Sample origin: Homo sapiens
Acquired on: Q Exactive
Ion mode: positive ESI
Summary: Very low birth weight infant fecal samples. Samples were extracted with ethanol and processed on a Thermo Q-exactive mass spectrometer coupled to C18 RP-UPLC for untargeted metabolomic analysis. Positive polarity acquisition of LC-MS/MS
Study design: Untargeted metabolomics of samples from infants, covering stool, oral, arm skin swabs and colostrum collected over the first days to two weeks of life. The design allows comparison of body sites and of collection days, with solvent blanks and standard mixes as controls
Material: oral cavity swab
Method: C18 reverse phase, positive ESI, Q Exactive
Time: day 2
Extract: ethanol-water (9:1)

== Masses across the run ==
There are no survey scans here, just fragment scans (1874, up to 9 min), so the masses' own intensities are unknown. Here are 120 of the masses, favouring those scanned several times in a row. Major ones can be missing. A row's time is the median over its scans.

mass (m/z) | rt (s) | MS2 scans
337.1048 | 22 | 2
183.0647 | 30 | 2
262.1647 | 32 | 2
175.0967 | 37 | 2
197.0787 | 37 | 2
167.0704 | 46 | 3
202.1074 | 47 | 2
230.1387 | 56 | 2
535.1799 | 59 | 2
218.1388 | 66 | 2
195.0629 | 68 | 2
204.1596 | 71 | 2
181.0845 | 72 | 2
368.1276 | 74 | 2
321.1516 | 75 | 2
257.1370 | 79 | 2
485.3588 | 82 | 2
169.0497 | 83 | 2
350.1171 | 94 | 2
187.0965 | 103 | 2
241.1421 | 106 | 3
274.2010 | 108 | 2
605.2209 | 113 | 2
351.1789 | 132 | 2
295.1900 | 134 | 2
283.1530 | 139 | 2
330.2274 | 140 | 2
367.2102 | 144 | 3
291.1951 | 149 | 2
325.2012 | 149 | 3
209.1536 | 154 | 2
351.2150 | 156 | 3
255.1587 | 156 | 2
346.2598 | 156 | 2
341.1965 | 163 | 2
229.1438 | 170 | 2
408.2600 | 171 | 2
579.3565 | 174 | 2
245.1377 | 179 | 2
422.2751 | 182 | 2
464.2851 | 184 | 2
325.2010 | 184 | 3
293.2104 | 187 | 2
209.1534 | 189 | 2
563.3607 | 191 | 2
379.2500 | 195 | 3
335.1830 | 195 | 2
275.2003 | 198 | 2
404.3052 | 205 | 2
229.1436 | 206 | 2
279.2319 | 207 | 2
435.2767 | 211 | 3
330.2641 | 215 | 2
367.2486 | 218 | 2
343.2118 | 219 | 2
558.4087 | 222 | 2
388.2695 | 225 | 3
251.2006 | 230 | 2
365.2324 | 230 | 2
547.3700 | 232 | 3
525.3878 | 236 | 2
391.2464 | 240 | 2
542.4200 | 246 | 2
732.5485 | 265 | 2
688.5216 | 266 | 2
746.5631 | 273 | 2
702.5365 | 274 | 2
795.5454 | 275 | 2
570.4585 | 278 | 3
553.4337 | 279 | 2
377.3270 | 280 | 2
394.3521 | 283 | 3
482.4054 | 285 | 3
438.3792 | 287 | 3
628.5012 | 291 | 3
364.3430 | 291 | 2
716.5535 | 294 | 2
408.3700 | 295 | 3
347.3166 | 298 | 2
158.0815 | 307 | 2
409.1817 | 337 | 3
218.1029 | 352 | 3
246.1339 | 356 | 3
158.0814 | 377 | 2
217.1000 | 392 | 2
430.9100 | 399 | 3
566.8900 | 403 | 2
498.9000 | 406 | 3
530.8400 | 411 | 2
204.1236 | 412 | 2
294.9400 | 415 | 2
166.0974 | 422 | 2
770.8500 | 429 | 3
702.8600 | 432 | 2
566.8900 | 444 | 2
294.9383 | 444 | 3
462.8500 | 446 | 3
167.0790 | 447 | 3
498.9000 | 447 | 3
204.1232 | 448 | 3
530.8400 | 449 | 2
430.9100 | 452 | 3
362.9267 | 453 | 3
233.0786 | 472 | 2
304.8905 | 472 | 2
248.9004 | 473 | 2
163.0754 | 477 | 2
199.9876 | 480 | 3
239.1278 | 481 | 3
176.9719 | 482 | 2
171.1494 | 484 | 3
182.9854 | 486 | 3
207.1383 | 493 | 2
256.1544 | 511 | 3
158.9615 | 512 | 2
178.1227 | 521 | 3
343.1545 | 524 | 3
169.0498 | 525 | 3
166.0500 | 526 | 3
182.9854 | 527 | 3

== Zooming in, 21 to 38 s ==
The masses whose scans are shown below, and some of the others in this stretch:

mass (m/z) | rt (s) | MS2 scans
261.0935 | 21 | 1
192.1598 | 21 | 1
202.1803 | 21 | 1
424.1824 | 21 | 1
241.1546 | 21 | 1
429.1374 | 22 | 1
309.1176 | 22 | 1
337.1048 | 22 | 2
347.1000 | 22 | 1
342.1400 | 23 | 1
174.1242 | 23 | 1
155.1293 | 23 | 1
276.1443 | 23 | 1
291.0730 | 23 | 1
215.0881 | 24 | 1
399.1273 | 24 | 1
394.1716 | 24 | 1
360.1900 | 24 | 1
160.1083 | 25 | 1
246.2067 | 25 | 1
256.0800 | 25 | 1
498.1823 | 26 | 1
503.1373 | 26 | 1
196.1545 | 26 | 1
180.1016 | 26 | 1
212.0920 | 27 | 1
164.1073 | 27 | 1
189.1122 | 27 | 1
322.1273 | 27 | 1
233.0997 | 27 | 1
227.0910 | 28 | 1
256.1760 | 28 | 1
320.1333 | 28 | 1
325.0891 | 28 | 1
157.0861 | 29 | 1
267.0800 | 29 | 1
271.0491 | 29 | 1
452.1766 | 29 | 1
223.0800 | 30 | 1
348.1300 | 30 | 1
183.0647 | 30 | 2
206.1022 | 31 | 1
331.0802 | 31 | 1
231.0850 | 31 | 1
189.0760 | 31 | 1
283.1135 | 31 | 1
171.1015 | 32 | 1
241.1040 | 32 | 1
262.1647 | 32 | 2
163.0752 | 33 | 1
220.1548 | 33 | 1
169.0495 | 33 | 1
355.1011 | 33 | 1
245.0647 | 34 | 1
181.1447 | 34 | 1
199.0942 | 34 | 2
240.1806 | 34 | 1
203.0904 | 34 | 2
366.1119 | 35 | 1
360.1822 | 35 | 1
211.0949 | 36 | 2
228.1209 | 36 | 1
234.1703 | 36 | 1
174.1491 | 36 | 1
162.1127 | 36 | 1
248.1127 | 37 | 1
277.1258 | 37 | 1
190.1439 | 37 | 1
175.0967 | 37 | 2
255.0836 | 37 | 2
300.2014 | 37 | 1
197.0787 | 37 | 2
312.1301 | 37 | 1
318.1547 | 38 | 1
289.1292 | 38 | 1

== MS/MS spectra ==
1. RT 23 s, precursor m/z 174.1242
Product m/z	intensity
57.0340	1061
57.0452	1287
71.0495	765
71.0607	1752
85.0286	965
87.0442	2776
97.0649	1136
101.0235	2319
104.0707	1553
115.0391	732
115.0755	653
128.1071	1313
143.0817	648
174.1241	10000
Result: C7H16N3O2+; most likely C7H15N3O2 as [M+H]+. No structure assigned. This scan alone may not settle the call. (p = 0.86).
Assigned peaks: 57.0340: C3H5O+ (C4H11N3O lost) | 57.0452: C2H5N2+ (C5H11NO2 lost) | 71.0495: C4H7O+ (C3H9N3O lost) | 71.0607: C3H7N2+ (C4H9NO2 lost) | 85.0286: C4H5O2+ (C3H11N3 lost) | 87.0442: C4H7O2+ (C3H9N3 lost) | 97.0649: C6H9O+ (CH7N3O lost) | 104.0707: C4H10NO2+ (C3H6N2 lost) | 115.0755: C6H11O2+ (CH5N3 lost) | 143.0817: C6H11N2O2+ (CH5N lost) | 174.1241: precursor
Structure candidates for C7H15N3O2 [M+H]+, most likely first: 18% CN=C(NC)NCCCC(=O)O (in silico) | 82% other

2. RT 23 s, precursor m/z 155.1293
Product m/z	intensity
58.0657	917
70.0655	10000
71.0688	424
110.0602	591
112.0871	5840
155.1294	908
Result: C7H15N4+; most likely C7H14N4 as [M+H]+. No structure assigned. (p = 0.82).
Assigned peaks: 58.0657: C3H8N+ (C4H7N3 lost) | 70.0655: C4H8N+ (C3H7N3 lost) | 112.0871: C5H10N3+ (C2H5N lost) | 155.1294: precursor

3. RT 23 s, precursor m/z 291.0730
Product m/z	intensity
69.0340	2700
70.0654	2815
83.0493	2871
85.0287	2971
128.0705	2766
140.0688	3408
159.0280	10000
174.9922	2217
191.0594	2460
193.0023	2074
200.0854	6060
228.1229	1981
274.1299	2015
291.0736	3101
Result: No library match. No formula scored well. By mass alone: 85.0287 C4H5O2+, 70.0654 C4H8N+, 69.0340 C4H5O+. Possible markers: 70.0654 (proline immonium).

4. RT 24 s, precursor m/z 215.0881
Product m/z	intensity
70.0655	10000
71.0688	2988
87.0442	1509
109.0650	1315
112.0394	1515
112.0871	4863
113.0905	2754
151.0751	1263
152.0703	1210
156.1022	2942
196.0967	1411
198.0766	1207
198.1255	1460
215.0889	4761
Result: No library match. No formula scored well. By mass alone: 87.0442 C4H7O2+.

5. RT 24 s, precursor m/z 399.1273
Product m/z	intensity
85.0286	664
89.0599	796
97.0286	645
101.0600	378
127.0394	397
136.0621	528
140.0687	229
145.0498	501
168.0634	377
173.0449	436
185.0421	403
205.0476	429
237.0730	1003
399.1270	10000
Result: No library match. No formula scored well. Neutral losses: C6H10O5 to 237.0730. By mass alone: 127.0394 C6H7O3+, 101.0600 C5H9O2+, 89.0599 C4H9O2+, 85.0286 C4H5O2+. Possible markers: 89.0599 (polyethylene glycol unit).

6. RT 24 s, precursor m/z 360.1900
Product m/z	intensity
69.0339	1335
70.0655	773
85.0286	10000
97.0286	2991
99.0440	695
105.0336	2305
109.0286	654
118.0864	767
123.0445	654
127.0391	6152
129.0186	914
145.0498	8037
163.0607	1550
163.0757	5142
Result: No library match. No formula scored well. By mass alone: 123.0445 C7H7O2+, 118.0864 C5H12NO2+, 85.0286 C4H5O2+, 70.0655 C4H8N+, 69.0339 C4H5O+.

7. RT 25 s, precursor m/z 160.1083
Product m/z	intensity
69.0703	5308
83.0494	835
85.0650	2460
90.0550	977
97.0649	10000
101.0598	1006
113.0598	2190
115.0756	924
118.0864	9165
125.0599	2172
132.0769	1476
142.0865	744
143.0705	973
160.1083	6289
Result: C6H14N3O2+; most likely C6H13N3O2 as [M+H]+. No structure assigned. (p = 0.91).
Assigned peaks: 69.0703: C5H9+ (CH5N3O2 lost) | 83.0494: C5H7O+ (CH7N3O lost) | 85.0650: C5H9O+ (CH5N3O lost) | 90.0550: C3H8NO2+ (C3H6N2 lost) | 101.0598: C5H9O2+ (CH5N3 lost) | 118.0864: C5H12NO2+ (CH2N2 lost) | 132.0769: C4H10N3O2+ (C2H4 lost) | 160.1083: precursor

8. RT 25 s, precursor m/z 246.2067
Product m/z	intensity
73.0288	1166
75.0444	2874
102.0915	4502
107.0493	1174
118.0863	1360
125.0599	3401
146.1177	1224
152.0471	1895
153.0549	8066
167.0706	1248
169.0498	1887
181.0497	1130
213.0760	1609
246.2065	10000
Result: Ion formula probably C13H28NO3+.

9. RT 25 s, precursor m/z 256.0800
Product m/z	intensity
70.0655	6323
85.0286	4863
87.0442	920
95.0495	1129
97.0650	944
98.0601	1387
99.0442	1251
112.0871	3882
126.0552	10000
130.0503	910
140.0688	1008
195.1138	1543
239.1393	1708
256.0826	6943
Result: [M+H]+ of C11H13NO6; a weak lead is Diroximel, COC(=O)C=CC(=O)OCCN1C(=O)CCC1=O or something close to it. (p = 0.57).
Assigned peaks: 70.0655: C4H8N+ (C7H6O6 lost) | 85.0286: C4H5O2+ (C7H9NO4 lost) | 87.0442: C4H7O2+ (C7H7NO4 lost) | 95.0495: C6H7O+ (C5H7NO5 lost) | 97.0650: C6H9O+ (C5H5NO5 lost) | 98.0601: C5H8NO+ (C6H6O5 lost) | 99.0442: C5H7O2+ (C6H7NO4 lost) | 126.0552: C6H8NO2+ (C5H6O4 lost) | 130.0503: C5H8NO3+ (C6H6O3 lost) | 256.0826: precursor
Structure candidates for C11H13NO6 [M+H]+, most likely first: 16% Diroximel, COC(=O)C=CC(=O)OCCN1C(=O)CCC1=O | 84% other

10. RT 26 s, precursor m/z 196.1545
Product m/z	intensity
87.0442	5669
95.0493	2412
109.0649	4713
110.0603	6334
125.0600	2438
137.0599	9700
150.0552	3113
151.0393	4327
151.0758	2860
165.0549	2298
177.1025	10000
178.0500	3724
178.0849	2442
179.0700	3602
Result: Composition C8H22NO4+; not identified further. This scan alone may not settle the call. Much of the strong signal is not assigned to this ion.

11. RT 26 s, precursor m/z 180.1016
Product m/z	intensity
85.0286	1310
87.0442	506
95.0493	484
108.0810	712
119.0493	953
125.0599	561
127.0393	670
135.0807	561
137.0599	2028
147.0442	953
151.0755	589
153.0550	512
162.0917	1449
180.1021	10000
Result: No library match. Candidate ion formulas, none certain: C10H14NO2+ 0.90. If right, neutral C10H13NO2, [M+H]+. If C10H14NO2+: fragments: 162.0917 C10H12NO+, 151.0755 C9H11O2+, 137.0599 C8H9O2+, 135.0807 C9H11O+, 125.0599 C7H9O2+, 119.0493 C8H7O+, 108.0810 C7H10N+, 95.0493 C6H7O+, 87.0442 C4H7O2+, 85.0286 C4H5O2+. Neutral losses: H2O to 162.0917, CH3NO to 135.0807.

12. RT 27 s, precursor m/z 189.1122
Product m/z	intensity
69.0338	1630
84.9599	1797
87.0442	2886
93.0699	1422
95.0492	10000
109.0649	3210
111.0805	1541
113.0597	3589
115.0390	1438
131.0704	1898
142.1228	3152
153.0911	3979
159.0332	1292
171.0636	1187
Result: C9H17O4+; most likely C9H16O4 as [M+H]+. No structure assigned. (p = 0.80).
Assigned peaks: 69.0338: C4H5O+ (C5H12O3 lost) | 87.0442: C4H7O2+ (C5H10O2 lost) | 93.0699: C7H9+ | 95.0492: C6H7O+ | 109.0649: C7H9O+ | 111.0805: C7H11O+ (C2H6O3 lost) | 113.0597: C6H9O2+ (C3H8O2 lost) | 115.0390: C5H7O3+ (C4H10O lost) | 131.0704: C6H11O3+ (C3H6O lost) | 153.0911: C9H13O2+ (2 H2O lost)

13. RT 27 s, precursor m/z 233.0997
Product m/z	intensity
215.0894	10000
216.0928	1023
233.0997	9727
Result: Ion formula probably C8H18NaO6+. (p = 0.56).
Assigned peaks: 215.0894: C8H16NaO5+ (H2O lost) | 233.0997: precursor

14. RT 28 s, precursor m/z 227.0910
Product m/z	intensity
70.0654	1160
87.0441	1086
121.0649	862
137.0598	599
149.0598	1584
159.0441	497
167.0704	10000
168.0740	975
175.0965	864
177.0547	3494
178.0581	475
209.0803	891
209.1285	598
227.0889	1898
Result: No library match. No formula scored well. Neutral losses: C2H4O2 to 167.0704. By mass alone: 87.0441 C4H7O2+, 70.0654 C4H8N+.

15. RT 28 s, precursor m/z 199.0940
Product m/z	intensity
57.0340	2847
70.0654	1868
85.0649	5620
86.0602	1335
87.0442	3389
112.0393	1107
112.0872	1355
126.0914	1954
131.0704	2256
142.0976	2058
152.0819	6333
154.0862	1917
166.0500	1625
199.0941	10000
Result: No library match. No formula scored well. By mass alone: 87.0442 C4H7O2+, 70.0654 C4H8N+, 57.0340 C3H5O+. Possible markers: 70.0654 (proline immonium).

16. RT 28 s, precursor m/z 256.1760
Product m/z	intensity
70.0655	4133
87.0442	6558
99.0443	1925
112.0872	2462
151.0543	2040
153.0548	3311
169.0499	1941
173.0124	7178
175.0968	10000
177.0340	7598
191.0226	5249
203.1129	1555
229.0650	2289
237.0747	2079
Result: Composition C10H26NO6+; not identified further. This scan alone may not settle the call.

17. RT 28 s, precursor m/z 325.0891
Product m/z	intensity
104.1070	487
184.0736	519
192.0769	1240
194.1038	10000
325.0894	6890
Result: Ion formula probably C13H18NaO8+. Much of the strong signal is not assigned to this ion.

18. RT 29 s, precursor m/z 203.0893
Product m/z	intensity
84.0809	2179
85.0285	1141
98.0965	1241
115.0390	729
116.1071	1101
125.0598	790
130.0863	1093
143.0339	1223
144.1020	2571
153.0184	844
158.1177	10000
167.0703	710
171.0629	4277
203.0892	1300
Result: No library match. No formula scored well. Neutral losses: CH4O to 171.0629. By mass alone: 98.0965 C6H12N+, 84.0809 C5H10N+. Possible markers: 84.0809 (lysine or pipecolate immonium).

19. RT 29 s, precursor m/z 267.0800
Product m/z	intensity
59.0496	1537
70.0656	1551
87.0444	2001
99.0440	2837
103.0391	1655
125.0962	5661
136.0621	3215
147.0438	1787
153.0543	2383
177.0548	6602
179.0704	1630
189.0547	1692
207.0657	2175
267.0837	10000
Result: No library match. No formula scored well. By mass alone: 103.0391 C4H7O3+, 87.0444 C4H7O2+, 70.0656 C4H8N+, 59.0496 C3H7O+. Possible markers: 70.0656 (proline immonium).

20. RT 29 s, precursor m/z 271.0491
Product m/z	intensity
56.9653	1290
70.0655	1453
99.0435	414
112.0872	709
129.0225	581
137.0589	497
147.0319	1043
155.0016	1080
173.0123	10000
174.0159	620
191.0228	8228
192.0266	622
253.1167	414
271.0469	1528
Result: Likely metal adduct ion. (p = 0.67)

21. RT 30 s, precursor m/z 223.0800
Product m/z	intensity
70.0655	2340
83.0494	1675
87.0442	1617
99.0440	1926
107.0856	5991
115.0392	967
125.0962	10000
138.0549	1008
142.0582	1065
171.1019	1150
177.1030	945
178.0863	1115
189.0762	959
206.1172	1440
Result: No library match. No formula scored well. By mass alone: 115.0392 C5H7O3+, 107.0856 C8H11+, 87.0442 C4H7O2+, 83.0494 C5H7O+, 70.0655 C4H8N+. Possible markers: 70.0655 (proline immonium).

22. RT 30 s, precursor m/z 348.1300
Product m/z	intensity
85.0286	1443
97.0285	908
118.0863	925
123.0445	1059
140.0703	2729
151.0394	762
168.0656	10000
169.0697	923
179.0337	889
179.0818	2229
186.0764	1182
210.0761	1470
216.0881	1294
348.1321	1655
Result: C14H22NO9+; most likely C14H21NO9 as [M+H]+. No structure assigned. (p = 0.82).
Assigned peaks: 85.0286: C4H5O2+ | 97.0285: C5H5O2+ | 118.0863: C5H12NO2+ | 123.0445: C7H7O2+ | 140.0703: C7H10NO2+ | 151.0394: C8H7O3+ (C6H15NO6 lost) | 168.0656: C8H10NO3+ (C6H12O6 lost) | 179.0337: C9H7O4+ | 186.0764: C8H12NO4+ (C6H10O5 lost) | 210.0761: C10H12NO4+ (C4H10O5 lost) | 216.0881: C9H14NO5+ (C5H8O4 lost) | 348.1321: precursor

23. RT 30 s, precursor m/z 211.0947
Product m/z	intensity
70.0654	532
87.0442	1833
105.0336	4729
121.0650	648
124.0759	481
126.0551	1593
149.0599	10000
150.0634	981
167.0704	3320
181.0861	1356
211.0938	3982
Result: Composition C9H16NaO4+; not identified further. Another ion of the same compound would help confirm this.

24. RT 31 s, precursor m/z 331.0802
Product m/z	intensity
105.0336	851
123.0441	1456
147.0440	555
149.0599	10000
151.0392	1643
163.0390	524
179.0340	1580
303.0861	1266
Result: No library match. Candidate ion formulas, none certain: C17H15O7+ 0.38. Neutral losses: CO to 303.0861.

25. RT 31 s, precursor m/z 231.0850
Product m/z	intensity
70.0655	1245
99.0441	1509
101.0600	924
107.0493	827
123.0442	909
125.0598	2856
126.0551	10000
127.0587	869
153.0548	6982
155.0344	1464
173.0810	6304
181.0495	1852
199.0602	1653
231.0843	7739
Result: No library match. No formula scored well. By mass alone: 70.0655 C4H8N+.

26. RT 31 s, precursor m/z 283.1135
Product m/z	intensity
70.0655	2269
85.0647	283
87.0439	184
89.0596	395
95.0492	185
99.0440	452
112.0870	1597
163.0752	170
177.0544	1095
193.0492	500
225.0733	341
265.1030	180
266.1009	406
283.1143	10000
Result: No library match. No formula scored well. By mass alone: 89.0596 C4H9O2+, 87.0439 C4H7O2+, 70.0655 C4H8N+. Possible markers: 89.0596 (polyethylene glycol unit), 70.0655 (proline immonium).

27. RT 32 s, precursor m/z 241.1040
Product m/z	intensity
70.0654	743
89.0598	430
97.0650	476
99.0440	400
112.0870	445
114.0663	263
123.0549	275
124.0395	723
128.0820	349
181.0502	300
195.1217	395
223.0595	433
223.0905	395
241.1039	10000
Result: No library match. No formula scored well. By mass alone: 89.0598 C4H9O2+. Possible markers: 89.0598 (polyethylene glycol unit).

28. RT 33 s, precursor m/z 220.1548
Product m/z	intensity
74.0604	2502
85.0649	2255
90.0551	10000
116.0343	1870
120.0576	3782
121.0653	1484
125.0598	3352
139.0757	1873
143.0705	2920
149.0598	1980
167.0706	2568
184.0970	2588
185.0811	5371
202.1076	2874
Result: C10H22NO4+; most likely C10H21NO4 as [M+H]+. No structure assigned. This scan alone may not settle the call. (p = 0.75).
Assigned peaks: 74.0604: C3H8NO+ (C7H14O3 lost) | 85.0649: C5H9O+ (C5H13NO3 lost) | 90.0551: C3H8NO2+ (C7H14O2 lost) | 116.0343: C4H6NO3+ | 120.0576: C8H8O+• | 121.0653: C8H9O+ | 125.0598: C7H9O2+ | 139.0757: C8H11O2+ | 143.0705: C7H11O3+

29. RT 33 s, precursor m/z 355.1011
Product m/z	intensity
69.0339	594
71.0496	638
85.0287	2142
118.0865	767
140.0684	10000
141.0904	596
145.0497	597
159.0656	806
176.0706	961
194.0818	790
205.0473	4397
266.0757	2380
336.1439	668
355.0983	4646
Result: Ion formula probably C14H20NaO9+. This scan alone may not settle the call.

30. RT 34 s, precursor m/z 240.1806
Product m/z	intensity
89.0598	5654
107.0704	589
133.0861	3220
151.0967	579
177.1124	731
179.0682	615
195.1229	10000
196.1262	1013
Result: [M+NH4]+ of C10H22O5, probably 3,6,9,12-Tetraoxatetradecan-1-ol, CCOCCOCCOCCOCCO. (p = 0.73). Likely class: Organooxygen compounds.
Assigned peaks: 89.0598: C4H9O2+ | 107.0704: C4H11O3+ (C6H15NO2 lost) | 151.0967: C6H15O4+ (C4H11NO lost) | 177.1124: C8H17O4+ | 195.1229: C8H19O5+ (C2H7N lost)
Structure candidates for C10H22O5 [M+NH4]+, most likely first: 73% 3,6,9,12-Tetraoxatetradecan-1-ol, CCOCCOCCOCCOCCO | 27% other

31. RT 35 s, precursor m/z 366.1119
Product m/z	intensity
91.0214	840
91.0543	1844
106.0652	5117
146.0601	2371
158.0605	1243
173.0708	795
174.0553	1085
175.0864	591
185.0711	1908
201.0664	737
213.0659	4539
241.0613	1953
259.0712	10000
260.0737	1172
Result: Ion formula probably C16H20N3O5S+. (p = 0.81).
Assigned peaks: 91.0214: C3H7OS+ | 91.0543: C7H7+ | 106.0652: C7H8N+ | 146.0601: C9H8NO+ | 158.0605: C10H8NO+ | 173.0708: C10H9N2O+ (C6H11NO4S lost) | 174.0553: C10H8NO2+ (C6H12N2O3S lost) | 175.0864: C10H11N2O+ (C6H9NO4S lost) | 185.0711: C11H9N2O+ (C5H11NO4S lost) | 201.0664: C11H9N2O2+ (C5H11NO3S lost) | 213.0659: C12H9N2O2+ (C4H11NO3S lost) | 241.0613: C13H9N2O3+ | 259.0712: C13H11N2O4+ (C3H9NOS lost)

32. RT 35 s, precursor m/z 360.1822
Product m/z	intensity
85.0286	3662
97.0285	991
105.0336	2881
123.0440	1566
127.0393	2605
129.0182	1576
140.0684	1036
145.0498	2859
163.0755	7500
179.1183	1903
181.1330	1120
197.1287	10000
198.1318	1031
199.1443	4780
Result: Ion formula probably C20H26NO5+. (p = 0.61).
Assigned peaks: 85.0286: C4H5O2+ | 97.0285: C5H5O2+ | 105.0336: C7H5O+ | 123.0440: C7H7O2+ | 127.0393: C6H7O3+ | 129.0182: C5H5O4+ | 145.0498: C6H9O4+ | 163.0755: C10H11O2+ (C10H15NO3 lost)

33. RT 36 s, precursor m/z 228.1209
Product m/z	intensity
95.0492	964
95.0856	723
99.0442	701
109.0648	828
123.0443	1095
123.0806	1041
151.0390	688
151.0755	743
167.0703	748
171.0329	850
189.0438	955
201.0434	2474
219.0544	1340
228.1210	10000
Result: Ion formula probably C9H19NNaO4+. This scan alone may not settle the call. (p = 0.71).
Assigned peaks: 95.0492: C6H7O+ | 95.0856: C7H11+ | 99.0442: C5H7O2+ | 109.0648: C7H9O+ | 123.0443: C7H7O2+ | 151.0755: C9H11O2+ | 228.1210: precursor

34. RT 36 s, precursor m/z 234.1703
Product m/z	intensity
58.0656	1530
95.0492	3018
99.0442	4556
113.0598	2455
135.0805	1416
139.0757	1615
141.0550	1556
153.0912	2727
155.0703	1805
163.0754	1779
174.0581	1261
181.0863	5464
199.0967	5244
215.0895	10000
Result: Ion formula probably C11H24NO4+. This scan alone may not settle the call.

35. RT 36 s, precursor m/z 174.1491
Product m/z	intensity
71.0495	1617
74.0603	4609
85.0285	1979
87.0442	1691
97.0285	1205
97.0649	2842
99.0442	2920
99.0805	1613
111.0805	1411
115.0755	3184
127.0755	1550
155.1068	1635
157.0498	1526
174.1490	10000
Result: Tentatively CC1(C)CC(O)CC(C)(C)N1O (C9H19NO2, [M+H]+). (p = 0.55).
Assigned peaks: 71.0495: C4H7O+ (C5H13NO lost) | 74.0603: C3H8NO+ (C6H12O lost) | 85.0285: C4H5O2+ | 87.0442: C4H7O2+ (C5H13N lost) | 97.0649: C6H9O+ | 99.0805: C6H11O+ (C3H9NO lost) | 111.0805: C7H11O+ | 115.0755: C6H11O2+ (C3H9N lost) | 174.1490: precursor
Structure candidates for C9H19NO2 [M+H]+, most likely first: 55% CC1(C)CC(O)CC(C)(C)N1O | 3% 3,3,7,7-tetramethyloxazepan-5-ol, CC1(C)CC(O)CC(C)(C)ON1 | 42% other

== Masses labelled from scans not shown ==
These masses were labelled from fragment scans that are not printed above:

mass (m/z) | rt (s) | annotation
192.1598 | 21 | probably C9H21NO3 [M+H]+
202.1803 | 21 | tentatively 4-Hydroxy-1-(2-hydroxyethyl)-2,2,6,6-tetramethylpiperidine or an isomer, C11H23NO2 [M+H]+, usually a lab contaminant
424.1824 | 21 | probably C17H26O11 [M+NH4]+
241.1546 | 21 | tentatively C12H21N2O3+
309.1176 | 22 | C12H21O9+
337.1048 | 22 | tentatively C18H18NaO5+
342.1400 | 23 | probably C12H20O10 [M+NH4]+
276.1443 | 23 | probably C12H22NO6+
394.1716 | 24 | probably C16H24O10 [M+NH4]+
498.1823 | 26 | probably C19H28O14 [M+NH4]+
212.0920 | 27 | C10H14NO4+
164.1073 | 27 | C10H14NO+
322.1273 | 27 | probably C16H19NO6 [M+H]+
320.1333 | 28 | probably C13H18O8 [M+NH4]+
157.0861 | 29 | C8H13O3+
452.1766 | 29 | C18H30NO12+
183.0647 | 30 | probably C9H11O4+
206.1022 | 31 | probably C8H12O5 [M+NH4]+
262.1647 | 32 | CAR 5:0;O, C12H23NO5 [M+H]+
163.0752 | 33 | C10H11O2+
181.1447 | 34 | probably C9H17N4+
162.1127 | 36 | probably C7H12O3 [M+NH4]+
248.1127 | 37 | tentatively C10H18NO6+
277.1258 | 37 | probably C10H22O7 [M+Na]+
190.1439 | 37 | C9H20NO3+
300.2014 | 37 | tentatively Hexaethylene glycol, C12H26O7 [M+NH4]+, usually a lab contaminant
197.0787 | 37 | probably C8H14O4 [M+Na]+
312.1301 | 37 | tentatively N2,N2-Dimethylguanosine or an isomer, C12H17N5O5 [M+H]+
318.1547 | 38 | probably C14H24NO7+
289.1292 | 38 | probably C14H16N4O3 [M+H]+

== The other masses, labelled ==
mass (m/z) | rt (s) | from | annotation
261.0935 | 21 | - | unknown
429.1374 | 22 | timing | probably [M+Na]+ of the molecule that gives 424.1824 (C17H26O11)
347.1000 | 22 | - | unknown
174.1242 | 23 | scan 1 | probably C7H15N3O2 [M+H]+
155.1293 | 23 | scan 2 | probably C7H14N4 [M+H]+
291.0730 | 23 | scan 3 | unknown
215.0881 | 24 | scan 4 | unknown
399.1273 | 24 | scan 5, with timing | probably [M+Na]+ of the molecule that gives 394.1716 (C16H24O10)
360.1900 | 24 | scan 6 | unknown
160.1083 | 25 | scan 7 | probably C6H13N3O2 [M+H]+
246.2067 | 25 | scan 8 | tentatively C13H28NO3+
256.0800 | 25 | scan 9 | tentatively Diroximel or an isomer, C11H13NO6 [M+H]+
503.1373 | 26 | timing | probably [M+Na]+ of the molecule that gives 498.1823 (C19H28O14)
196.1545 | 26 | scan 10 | probably C8H22NO4+ (the spectrum may be mixed)
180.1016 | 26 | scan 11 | unknown
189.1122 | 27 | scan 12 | probably C9H16O4 [M+H]+
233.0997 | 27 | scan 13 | tentatively C8H18NaO6+
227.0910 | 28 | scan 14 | unknown
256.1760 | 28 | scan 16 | probably C10H26NO6+
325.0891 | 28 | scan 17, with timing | probably [M+Na]+ of the molecule that gives 320.1333 (C13H18O8)
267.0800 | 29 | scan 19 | unknown
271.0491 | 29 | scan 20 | probably a metal adduct ion
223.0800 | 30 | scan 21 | unknown
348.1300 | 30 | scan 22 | probably C14H21NO9 [M+H]+
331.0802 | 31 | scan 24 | unknown
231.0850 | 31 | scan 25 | unknown
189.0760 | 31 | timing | probably [M+H]+ of the molecule that gives 206.1022 (C8H12O5)
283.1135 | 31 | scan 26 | unknown
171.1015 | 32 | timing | probably [M+H-H2O]+ of the molecule that gives 189.1122 (C9H16O4)
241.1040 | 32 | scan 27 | unknown
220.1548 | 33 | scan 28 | probably C10H21NO4 [M+H]+
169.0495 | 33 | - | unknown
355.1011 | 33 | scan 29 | tentatively C14H20NaO9+
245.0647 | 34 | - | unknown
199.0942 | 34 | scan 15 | unknown
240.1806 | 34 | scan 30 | likely 3,6,9,12-Tetraoxatetradecan-1-ol, C10H22O5 [M+NH4]+, usually a lab contaminant
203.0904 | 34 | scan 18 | unknown
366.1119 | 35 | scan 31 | tentatively C16H20N3O5S+
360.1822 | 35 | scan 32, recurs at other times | tentatively C20H26NO5+ (perhaps background, or a peak's tail)
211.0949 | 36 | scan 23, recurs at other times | probably C9H16NaO4+ (perhaps background, or a peak's tail)
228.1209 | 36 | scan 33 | tentatively C9H19NNaO4+
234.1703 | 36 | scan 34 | tentatively C11H24NO4+
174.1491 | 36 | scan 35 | tentatively CC1(C)CC(O)CC(C)(C)N1O, C9H19NO2 [M+H]+
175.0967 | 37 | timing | probably [M+H]+ of the molecule that gives 197.0787 (C8H14O4)
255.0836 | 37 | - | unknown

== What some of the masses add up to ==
- At 21 s, 2 masses probably come from one molecule, C17H26O11: 424.1824 [M+NH4]+ and 429.1374 [M+Na]+.
- At 24 s, 2 masses probably come from one molecule, C16H24O10: 394.1716 [M+NH4]+ and 399.1273 [M+Na]+.
- At 26 s, 2 masses probably come from one molecule, C19H28O14: 498.1823 [M+NH4]+ and 503.1373 [M+Na]+.
- At 27 s, 2 masses probably come from one molecule, C9H16O4: 189.1122 [M+H]+ and 171.1015 [M+H-H2O]+.
- At 28 s, 2 masses probably come from one molecule, C13H18O8: 320.1333 [M+NH4]+ and 325.0891 [M+Na]+.
- At 31 s, 2 masses probably come from one molecule, C8H12O5: 206.1022 [M+NH4]+ and 189.0760 [M+H]+.
- At 37 s, 2 masses probably come from one molecule, C8H14O4: 197.0787 [M+Na]+ and 175.0967 [M+H]+.